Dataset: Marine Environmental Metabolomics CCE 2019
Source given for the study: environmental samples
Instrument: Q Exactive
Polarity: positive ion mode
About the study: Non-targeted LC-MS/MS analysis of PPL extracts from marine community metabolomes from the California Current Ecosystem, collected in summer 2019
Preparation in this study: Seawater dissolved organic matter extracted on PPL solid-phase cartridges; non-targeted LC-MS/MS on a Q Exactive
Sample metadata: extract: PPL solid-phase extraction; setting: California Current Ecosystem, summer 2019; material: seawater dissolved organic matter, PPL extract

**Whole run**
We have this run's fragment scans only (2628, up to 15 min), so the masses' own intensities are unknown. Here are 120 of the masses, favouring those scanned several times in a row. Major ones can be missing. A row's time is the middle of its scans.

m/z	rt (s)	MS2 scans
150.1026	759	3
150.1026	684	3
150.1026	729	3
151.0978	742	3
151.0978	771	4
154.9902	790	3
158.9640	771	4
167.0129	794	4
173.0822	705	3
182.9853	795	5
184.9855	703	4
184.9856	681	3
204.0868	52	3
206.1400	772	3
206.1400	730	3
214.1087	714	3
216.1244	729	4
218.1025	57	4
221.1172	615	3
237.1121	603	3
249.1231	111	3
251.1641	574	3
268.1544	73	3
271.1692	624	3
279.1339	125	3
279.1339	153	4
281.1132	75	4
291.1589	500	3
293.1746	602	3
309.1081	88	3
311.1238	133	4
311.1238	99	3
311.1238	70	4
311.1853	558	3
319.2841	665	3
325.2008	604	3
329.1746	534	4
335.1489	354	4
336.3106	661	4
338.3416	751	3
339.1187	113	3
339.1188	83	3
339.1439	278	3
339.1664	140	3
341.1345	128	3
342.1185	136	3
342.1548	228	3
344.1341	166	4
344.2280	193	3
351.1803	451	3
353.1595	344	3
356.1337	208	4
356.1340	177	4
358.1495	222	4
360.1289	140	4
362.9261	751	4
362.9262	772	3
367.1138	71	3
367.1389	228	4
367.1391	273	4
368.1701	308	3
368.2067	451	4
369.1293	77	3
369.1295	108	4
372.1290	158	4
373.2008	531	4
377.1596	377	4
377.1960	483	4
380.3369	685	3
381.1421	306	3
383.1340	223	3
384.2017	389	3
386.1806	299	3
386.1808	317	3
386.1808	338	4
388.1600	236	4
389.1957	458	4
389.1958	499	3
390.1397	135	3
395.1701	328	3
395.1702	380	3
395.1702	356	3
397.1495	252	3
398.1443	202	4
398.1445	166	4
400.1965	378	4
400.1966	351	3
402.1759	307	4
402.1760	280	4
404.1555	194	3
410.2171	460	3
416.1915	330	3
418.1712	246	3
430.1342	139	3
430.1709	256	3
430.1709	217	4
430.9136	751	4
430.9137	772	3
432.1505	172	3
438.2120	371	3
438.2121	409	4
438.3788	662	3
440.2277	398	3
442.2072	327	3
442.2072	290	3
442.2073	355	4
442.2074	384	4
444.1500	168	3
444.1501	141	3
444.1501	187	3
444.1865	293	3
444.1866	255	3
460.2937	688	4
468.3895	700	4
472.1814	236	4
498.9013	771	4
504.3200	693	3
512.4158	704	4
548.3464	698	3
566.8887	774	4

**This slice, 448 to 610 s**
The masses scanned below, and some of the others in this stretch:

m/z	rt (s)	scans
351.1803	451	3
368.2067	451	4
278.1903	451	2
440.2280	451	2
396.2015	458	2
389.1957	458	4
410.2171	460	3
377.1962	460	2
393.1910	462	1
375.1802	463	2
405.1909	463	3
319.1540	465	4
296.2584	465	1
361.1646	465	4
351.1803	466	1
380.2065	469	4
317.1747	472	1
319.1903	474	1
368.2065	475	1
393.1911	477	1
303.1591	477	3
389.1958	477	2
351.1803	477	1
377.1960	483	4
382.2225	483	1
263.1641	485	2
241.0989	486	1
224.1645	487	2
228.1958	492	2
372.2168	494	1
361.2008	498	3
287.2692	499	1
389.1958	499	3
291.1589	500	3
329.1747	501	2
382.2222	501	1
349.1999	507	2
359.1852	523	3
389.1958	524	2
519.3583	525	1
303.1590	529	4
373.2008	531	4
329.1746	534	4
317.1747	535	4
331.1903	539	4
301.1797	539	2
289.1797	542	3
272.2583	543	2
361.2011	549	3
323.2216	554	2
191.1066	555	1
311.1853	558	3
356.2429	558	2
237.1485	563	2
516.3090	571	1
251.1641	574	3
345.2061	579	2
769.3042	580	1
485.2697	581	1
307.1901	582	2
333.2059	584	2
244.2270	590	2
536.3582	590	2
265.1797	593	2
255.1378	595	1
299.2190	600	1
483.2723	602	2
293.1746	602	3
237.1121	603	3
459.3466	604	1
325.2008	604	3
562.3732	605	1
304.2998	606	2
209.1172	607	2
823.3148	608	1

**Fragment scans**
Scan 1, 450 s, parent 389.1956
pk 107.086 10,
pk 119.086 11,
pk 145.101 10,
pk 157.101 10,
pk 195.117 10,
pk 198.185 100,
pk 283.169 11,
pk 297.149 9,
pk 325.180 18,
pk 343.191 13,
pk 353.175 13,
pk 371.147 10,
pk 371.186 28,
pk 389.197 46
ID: The ion is C22H29O6+.

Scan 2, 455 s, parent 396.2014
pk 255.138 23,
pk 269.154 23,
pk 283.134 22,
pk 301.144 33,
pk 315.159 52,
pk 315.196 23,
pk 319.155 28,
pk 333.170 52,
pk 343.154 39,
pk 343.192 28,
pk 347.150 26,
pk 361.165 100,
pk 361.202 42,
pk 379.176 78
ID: Likely formula C20H26O7 ([M+NH4]+, ion C20H30NO7+). (p = 0.94).
Peak formulas, by exact mass:
  255.138: C17H19O2+
  269.154: C18H21O2+
  283.134: C18H19O3+
  301.144: C18H21O4+
  315.159: C19H23O4+
  319.155: C18H23O5+
  333.170: C19H25O5+
  343.154: C20H23O5+
  347.150: C19H23O6+
  379.176: C20H27O7+

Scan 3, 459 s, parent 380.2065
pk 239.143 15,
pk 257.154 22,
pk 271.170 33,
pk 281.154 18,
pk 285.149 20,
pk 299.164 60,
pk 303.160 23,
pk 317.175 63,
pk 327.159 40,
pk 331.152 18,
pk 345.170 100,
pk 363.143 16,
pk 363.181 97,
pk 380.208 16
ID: Likely formula C20H26O6 ([M+NH4]+, ion C20H30NO6+). (p = 0.98).
Peak formulas, by exact mass:
  239.143: C17H19O+
  257.154: C17H21O2+
  271.170: C18H23O2+
  281.154: C19H21O2+
  285.149: C18H21O3+
  303.160: C18H23O4+
  317.175: C19H25O4+
  327.159: C20H23O4+
  363.181: C20H27O6+
  380.208: precursor

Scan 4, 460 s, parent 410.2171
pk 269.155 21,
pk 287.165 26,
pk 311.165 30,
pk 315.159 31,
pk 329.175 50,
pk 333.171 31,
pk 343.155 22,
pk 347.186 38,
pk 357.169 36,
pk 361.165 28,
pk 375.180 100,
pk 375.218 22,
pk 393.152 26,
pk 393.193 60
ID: Likely formula C21H28O7 ([M+NH4]+, ion C21H32NO7+). (p = 0.96).
Peak formulas, by exact mass:
  269.155: C18H21O2+
  287.165: C18H23O3+
  311.165: C20H23O3+
  315.159: C19H23O4+
  333.171: C19H25O5+
  343.155: C20H23O5+
  347.186: C20H27O5+
  393.193: C21H29O7+

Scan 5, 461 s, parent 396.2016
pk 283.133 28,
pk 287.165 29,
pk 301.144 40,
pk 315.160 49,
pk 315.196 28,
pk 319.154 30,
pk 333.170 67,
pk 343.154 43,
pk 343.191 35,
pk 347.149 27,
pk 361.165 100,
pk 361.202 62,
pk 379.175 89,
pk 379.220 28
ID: Likely formula C20H26O7 ([M+NH4]+, ion C20H30NO7+). (p = 0.98).
Peak formulas, by exact mass:
  283.133: C18H19O3+
  287.165: C18H23O3+
  301.144: C18H21O4+
  315.160: C19H23O4+
  319.154: C18H23O5+
  347.149: C19H23O6+

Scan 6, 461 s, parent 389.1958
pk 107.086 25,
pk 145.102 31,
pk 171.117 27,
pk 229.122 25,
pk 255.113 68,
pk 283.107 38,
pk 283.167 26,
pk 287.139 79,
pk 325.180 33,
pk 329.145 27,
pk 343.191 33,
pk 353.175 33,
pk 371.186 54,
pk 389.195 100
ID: Likely formula C22H28O6 ([M+H]+, ion C22H29O6+). (p = 0.76).
Peak formulas, by exact mass:
  107.086: C8H11+
  171.117: C13H15+
  325.180: C21H25O3+
  343.191: C21H27O4+
  353.175: C22H25O4+
  371.186: C22H27O5+
  389.195: precursor

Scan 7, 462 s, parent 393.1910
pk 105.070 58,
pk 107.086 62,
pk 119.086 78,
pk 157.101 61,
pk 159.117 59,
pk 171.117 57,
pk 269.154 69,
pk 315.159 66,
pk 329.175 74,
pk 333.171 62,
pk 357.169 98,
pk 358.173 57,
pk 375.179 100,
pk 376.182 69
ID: Likely formula C21H28O7 ([M+H]+, ion C21H29O7+). (p = 0.86).
Peak formulas, by exact mass:
  105.070: C8H9+
  107.086: C8H11+
  119.086: C9H11+
  159.117: C12H15+
  171.117: C13H15+
  269.154: C18H21O2+
  315.159: C19H23O4+
  333.171: C19H25O5+

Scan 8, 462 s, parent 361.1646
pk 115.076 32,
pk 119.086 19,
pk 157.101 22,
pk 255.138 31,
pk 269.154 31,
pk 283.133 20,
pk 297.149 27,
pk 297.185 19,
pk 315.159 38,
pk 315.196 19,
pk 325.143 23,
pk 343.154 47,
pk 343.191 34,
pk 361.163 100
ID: Neutral losses: CH2O2 to 315.159, CH2O2 + H2O to 297.149. Small ions: 119.086 C9H11+, 115.076 C6H11O2+. No confident formula. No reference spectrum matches.

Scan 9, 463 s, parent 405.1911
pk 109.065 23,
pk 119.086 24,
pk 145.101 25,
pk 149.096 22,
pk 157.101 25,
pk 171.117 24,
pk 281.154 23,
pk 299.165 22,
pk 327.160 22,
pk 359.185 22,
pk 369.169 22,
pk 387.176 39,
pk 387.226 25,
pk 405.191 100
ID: Best ion formula, uncertain: C22H29O7+. (p = 0.70).
Peak formulas, by exact mass:
  109.065: C7H9O+
  119.086: C9H11+
  149.096: C10H13O+
  171.117: C13H15+
  281.154: C19H21O2+
  299.165: C19H23O3+
  327.160: C20H23O4+
  405.191: precursor

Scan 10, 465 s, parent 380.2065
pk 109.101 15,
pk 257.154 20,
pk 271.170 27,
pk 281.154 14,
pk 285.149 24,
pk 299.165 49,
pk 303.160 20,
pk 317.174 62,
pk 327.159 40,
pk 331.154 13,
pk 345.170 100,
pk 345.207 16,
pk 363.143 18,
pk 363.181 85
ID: Likely formula C20H26O6 ([M+NH4]+, ion C20H30NO6+). (p = 0.97).
Peak formulas, by exact mass:
  109.101: C8H13+
  257.154: C17H21O2+
  271.170: C18H23O2+
  281.154: C19H21O2+
  285.149: C18H21O3+
  299.165: C19H23O3+
  303.160: C18H23O4+
  327.159: C20H23O4+
  331.154: C19H23O5+
  363.181: C20H27O6+

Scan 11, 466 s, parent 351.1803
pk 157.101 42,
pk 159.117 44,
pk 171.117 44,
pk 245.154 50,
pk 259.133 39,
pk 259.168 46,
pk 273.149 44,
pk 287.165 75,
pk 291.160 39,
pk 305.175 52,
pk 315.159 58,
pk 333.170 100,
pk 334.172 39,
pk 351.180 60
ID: Likely formula C19H26O6 ([M+H]+, ion C19H27O6+). (p = 0.89).
Peak formulas, by exact mass:
  159.117: C12H15+
  171.117: C13H15+
  245.154: C16H21O2+
  259.133: C16H19O3+
  273.149: C17H21O3+
  287.165: C18H23O3+
  291.160: C17H23O4+
  305.175: C18H25O4+
  315.159: C19H23O4+
  351.180: precursor

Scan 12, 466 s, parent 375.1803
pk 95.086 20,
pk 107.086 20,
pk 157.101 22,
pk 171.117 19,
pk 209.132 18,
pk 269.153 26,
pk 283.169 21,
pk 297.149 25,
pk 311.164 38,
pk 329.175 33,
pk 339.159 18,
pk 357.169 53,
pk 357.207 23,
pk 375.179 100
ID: Neutral losses: 2 H2O to 339.159, CH2O2 to 329.175. Small ions: 171.117 C13H15+, 107.086 C8H11+, 95.086 C7H11+. No confident formula. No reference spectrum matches.

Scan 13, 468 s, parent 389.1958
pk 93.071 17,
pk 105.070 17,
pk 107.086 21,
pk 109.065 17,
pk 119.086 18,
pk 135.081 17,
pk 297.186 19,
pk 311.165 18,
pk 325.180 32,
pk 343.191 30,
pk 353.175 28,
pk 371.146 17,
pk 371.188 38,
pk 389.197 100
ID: The ion is C22H29O6+. (p = 0.99).
Peak formulas, by exact mass:
  93.071: C7H9+
  105.070: C8H9+
  107.086: C8H11+
  109.065: C7H9O+
  119.086: C9H11+
  135.081: C9H11O+
  297.186: C20H25O2+
  311.165: C20H23O3+
  343.191: C21H27O4+
  389.197: precursor

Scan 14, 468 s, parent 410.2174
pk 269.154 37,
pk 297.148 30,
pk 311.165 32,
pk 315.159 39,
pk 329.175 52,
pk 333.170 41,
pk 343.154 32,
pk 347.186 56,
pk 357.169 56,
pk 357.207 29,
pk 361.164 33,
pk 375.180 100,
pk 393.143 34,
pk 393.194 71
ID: Likely formula C21H28O7 ([M+NH4]+, ion C21H32NO7+).

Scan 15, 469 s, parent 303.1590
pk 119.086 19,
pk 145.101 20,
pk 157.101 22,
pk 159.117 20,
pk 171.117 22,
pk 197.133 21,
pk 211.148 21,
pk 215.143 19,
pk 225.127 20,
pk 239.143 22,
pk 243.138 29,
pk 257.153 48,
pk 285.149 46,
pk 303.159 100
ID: The ion is C18H23O4+. (p = 1.00).
Peak formulas, by exact mass:
  119.086: C9H11+
  159.117: C12H15+
  171.117: C13H15+
  197.133: C15H17+
  211.148: C16H19+
  225.127: C16H17O+
  243.138: C16H19O2+
  285.149: C18H21O3+
  303.159: precursor

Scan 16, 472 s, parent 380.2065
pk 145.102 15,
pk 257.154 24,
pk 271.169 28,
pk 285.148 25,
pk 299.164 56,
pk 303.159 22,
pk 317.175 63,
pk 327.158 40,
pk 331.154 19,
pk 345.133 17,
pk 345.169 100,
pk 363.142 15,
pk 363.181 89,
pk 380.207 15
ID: Likely formula C20H26O6 ([M+NH4]+, ion C20H30NO6+).

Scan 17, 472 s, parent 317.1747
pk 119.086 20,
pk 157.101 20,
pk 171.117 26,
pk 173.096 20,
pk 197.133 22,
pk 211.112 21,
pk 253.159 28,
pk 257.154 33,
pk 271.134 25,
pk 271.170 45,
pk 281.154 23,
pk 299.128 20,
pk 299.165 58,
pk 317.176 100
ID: Likely formula C19H24O4 ([M+H]+, ion C19H25O4+). (p = 0.74).
Peak formulas, by exact mass:
  119.086: C9H11+
  171.117: C13H15+
  197.133: C15H17+
  211.112: C15H15O+
  253.159: C18H21O+
  257.154: C17H21O2+
  271.134: C17H19O3+
  271.170: C18H23O2+
  281.154: C19H21O2+
  299.165: C19H23O3+
  317.176: precursor

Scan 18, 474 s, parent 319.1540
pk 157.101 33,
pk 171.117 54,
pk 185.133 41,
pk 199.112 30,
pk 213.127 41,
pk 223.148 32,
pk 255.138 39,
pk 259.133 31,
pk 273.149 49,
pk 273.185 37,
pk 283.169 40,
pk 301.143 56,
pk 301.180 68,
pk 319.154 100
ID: The ion is C18H23O5+. (p = 1.00).
Peak formulas, by exact mass:
  171.117: C13H15+
  185.133: C14H17+
  199.112: C14H15O+
  213.127: C15H17O+
  223.148: C17H19+
  259.133: C16H19O3+
  273.149: C17H21O3+
  319.154: precursor

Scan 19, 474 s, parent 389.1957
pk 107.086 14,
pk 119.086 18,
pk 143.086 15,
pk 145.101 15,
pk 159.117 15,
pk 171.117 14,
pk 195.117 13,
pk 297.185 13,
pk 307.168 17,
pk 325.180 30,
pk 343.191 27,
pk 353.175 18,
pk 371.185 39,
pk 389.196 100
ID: The ion is C22H29O6+. (p = 1.00).
Peak formulas, by exact mass:
  107.086: C8H11+
  119.086: C9H11+
  143.086: C11H11+
  159.117: C12H15+
  171.117: C13H15+
  195.117: C15H15+
  297.185: C20H25O2+
  325.180: C21H25O3+
  343.191: C21H27O4+
  389.196: precursor

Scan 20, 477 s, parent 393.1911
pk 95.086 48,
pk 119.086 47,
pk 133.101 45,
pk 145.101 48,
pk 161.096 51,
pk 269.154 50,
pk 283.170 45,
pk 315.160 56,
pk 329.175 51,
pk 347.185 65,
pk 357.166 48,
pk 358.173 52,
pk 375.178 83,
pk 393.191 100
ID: Likely formula C21H28O7 ([M+H]+, ion C21H29O7+). (p = 0.85).
Peak formulas, by exact mass:
  95.086: C7H11+
  119.086: C9H11+
  161.096: C11H13O+
  269.154: C18H21O2+
  283.170: C19H23O2+
  315.160: C19H23O4+
  329.175: C20H25O4+
  393.191: precursor

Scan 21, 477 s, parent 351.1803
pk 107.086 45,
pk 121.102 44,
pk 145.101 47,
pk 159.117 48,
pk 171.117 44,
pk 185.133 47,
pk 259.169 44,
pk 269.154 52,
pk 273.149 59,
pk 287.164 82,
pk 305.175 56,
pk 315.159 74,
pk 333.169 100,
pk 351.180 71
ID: Likely formula C19H26O6 ([M+H]+, ion C19H27O6+). (p = 0.92).
Peak formulas, by exact mass:
  107.086: C8H11+
  121.102: C9H13+
  159.117: C12H15+
  171.117: C13H15+
  185.133: C14H17+
  269.154: C18H21O2+
  273.149: C17H21O3+
  287.164: C18H23O3+
  351.180: precursor

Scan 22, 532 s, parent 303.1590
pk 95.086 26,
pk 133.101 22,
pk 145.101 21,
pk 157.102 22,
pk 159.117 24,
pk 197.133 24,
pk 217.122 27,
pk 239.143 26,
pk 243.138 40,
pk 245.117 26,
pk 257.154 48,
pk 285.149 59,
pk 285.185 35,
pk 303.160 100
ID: The ion is C18H23O4+. (p = 1.00).
Peak formulas, by exact mass:
  95.086: C7H11+
  159.117: C12H15+
  197.133: C15H17+
  217.122: C14H17O2+
  245.117: C15H17O3+
  257.154: C17H21O2+
  285.149: C18H21O3+
  303.160: precursor

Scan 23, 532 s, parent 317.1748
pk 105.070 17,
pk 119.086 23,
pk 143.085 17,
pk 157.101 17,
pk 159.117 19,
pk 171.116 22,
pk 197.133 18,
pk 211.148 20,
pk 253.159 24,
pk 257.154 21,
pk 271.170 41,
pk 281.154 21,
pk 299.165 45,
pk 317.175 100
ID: Likely formula C19H24O4 ([M+H]+, ion C19H25O4+). (p = 0.75).
Peak formulas, by exact mass:
  105.070: C8H9+
  119.086: C9H11+
  143.085: C11H11+
  159.117: C12H15+
  171.116: C13H15+
  197.133: C15H17+
  211.148: C16H19+
  253.159: C18H21O+
  257.154: C17H21O2+
  271.170: C18H23O2+
  281.154: C19H21O2+
  299.165: C19H23O3+
  317.175: precursor

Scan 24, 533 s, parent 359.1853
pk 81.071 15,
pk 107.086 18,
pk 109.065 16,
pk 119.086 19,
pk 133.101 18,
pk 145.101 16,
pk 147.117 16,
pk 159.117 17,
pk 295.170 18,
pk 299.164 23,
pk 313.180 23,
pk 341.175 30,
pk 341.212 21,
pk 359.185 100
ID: The ion is C21H27O5+. (p = 1.00).
Peak formulas, by exact mass:
  81.071: C6H9+
  107.086: C8H11+
  109.065: C7H9O+
  119.086: C9H11+
  147.117: C11H15+
  159.117: C12H15+
  295.170: C20H23O2+
  299.164: C19H23O3+
  313.180: C20H25O3+
  341.175: C21H25O4+
  359.185: precursor

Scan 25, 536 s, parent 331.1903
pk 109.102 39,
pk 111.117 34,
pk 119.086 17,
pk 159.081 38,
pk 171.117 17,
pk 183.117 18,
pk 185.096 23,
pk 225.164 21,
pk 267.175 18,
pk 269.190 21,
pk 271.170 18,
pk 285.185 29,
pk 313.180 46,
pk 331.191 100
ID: The ion is C20H27O4+. (p = 1.00).
Peak formulas, by exact mass:
  109.102: C8H13+
  111.117: C8H15+
  119.086: C9H11+
  159.081: C11H11O+
  171.117: C13H15+
  183.117: C14H15+
  185.096: C13H13O+
  225.164: C17H21+
  267.175: C19H23O+
  271.170: C18H23O2+
  285.185: C19H25O2+
  313.180: C20H25O3+
  331.191: precursor

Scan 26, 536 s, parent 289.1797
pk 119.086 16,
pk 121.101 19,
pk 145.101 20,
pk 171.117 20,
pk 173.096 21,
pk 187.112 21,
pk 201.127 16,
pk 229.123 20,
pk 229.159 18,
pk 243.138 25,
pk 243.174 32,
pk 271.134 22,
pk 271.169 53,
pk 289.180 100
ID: The ion is C18H25O3+. (p = 1.00).
Peak formulas, by exact mass:
  119.086: C9H11+
  121.101: C9H13+
  171.117: C13H15+
  187.112: C13H15O+
  201.127: C14H17O+
  229.123: C15H17O2+
  229.159: C16H21O+
  243.138: C16H19O2+
  243.174: C17H23O+
  271.169: C18H23O2+
  289.180: precursor

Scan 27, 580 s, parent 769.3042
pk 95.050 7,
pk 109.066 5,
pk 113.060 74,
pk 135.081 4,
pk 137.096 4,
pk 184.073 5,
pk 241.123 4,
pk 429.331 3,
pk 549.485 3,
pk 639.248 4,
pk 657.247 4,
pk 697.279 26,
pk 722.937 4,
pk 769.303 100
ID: Best ion formula, uncertain: C38H50NaO15+. Another ion of the same compound would help confirm this. (p = 0.72).
Peak formulas, by exact mass:
  95.050: C6H7O+
  109.066: C7H9O+
  113.060: C6H9O2+
  135.081: C9H11O+
  137.096: C9H13O+
  241.123: C16H17O2+
  769.303: precursor

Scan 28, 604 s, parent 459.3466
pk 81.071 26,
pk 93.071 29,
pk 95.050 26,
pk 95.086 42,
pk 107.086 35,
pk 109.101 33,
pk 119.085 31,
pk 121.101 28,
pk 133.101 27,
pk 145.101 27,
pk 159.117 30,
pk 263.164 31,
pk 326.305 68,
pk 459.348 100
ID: Best ion formula, uncertain: C29H47O4+. (p = 0.88).
Peak formulas, by exact mass:
  81.071: C6H9+
  93.071: C7H9+
  95.050: C6H7O+
  95.086: C7H11+
  107.086: C8H11+
  109.101: C8H13+
  119.085: C9H11+
  121.101: C9H13+
  159.117: C12H15+
  263.164: C16H23O3+
  459.348: precursor

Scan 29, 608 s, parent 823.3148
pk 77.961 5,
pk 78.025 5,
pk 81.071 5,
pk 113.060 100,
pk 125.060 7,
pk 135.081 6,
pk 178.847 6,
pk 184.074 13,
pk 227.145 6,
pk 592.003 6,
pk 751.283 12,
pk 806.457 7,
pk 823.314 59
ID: Small ions: 135.081 C9H11O+, 125.060 C7H9O2+, 113.060 C6H9O2+. No confident formula. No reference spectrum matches.

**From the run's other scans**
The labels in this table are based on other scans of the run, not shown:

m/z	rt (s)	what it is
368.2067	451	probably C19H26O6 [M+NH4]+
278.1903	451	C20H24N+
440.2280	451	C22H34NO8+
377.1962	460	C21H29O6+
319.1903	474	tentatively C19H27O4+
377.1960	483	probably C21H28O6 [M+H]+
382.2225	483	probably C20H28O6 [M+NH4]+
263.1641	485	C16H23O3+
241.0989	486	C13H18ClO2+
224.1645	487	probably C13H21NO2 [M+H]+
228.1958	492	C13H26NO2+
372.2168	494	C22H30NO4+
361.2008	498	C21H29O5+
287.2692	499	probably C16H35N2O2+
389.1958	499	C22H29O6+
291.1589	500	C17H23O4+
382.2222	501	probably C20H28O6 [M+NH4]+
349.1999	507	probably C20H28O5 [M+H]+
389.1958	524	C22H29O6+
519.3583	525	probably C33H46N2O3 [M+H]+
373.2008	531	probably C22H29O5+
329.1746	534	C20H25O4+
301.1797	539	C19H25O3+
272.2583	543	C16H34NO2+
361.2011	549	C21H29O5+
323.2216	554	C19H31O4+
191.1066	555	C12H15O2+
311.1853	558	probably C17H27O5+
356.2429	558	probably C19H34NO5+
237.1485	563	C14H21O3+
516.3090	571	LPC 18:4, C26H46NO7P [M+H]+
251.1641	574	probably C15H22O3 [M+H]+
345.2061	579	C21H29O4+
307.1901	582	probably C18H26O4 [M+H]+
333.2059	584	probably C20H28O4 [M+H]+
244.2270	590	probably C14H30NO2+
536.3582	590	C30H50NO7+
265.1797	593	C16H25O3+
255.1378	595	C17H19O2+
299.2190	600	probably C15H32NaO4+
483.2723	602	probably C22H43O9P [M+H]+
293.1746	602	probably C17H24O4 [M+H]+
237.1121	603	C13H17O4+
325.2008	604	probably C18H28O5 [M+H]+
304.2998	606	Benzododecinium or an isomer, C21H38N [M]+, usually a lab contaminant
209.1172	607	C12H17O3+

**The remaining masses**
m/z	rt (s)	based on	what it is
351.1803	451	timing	probably [M+H]+ of the molecule that gives 368.2067 (C19H26O6)
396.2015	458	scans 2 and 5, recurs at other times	probably C20H26O7 [M+NH4]+ (perhaps background, or a peak's tail)
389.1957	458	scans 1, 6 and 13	probably C22H28O6 [M+H]+
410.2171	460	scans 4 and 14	probably C21H28O7 [M+NH4]+
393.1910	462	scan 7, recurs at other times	probably C21H28O7 [M+H]+ (perhaps background, or a peak's tail)
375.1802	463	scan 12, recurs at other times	unknown (perhaps background, or a peak's tail)
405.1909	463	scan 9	tentatively C22H29O7+
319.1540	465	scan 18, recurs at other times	C18H23O5+ (perhaps background, or a peak's tail)
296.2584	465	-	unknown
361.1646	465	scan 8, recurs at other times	unknown (perhaps background, or a peak's tail)
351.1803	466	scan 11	probably C19H26O6 [M+H]+
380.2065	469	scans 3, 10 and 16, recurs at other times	probably C20H26O6 [M+NH4]+ (perhaps background, or a peak's tail)
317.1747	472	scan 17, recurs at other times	probably C19H24O4 [M+H]+ (perhaps background, or a peak's tail)
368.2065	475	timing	probably [M+NH4]+ of the molecule that gives 351.1803 (C19H26O6)
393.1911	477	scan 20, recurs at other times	probably C21H28O7 [M+H]+ (perhaps background, or a peak's tail)
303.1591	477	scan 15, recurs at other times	C18H23O4+ (perhaps background, or a peak's tail)
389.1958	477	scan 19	C22H29O6+
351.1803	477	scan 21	probably C19H26O6 [M+H]+
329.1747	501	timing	probably [M+H-2H2O]+ of the molecule that gives 382.2222 (C20H28O6)
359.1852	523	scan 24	C21H27O5+
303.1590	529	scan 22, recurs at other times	C18H23O4+ (perhaps background, or a peak's tail)
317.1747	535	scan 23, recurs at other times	probably C19H24O4 [M+H]+ (perhaps background, or a peak's tail)
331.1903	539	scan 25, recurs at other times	C20H27O4+ (perhaps background, or a peak's tail)
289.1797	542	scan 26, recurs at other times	C18H25O3+ (perhaps background, or a peak's tail)
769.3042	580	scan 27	tentatively C38H50NaO15+
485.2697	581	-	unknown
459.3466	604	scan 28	tentatively C29H47O4+
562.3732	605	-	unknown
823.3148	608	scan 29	unknown

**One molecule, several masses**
- At 451 s, 2 masses probably come from one molecule, C19H26O6: 368.2067 [M+NH4]+ and 351.1803 [M+H]+.
- At 477 s, 2 masses probably come from one molecule, C19H26O6: 351.1803 [M+H]+ and 368.2065 [M+NH4]+.
- At 501 s, 2 masses probably come from one molecule, C20H28O6: 382.2222 [M+NH4]+ and 329.1747 [M+H-2H2O]+.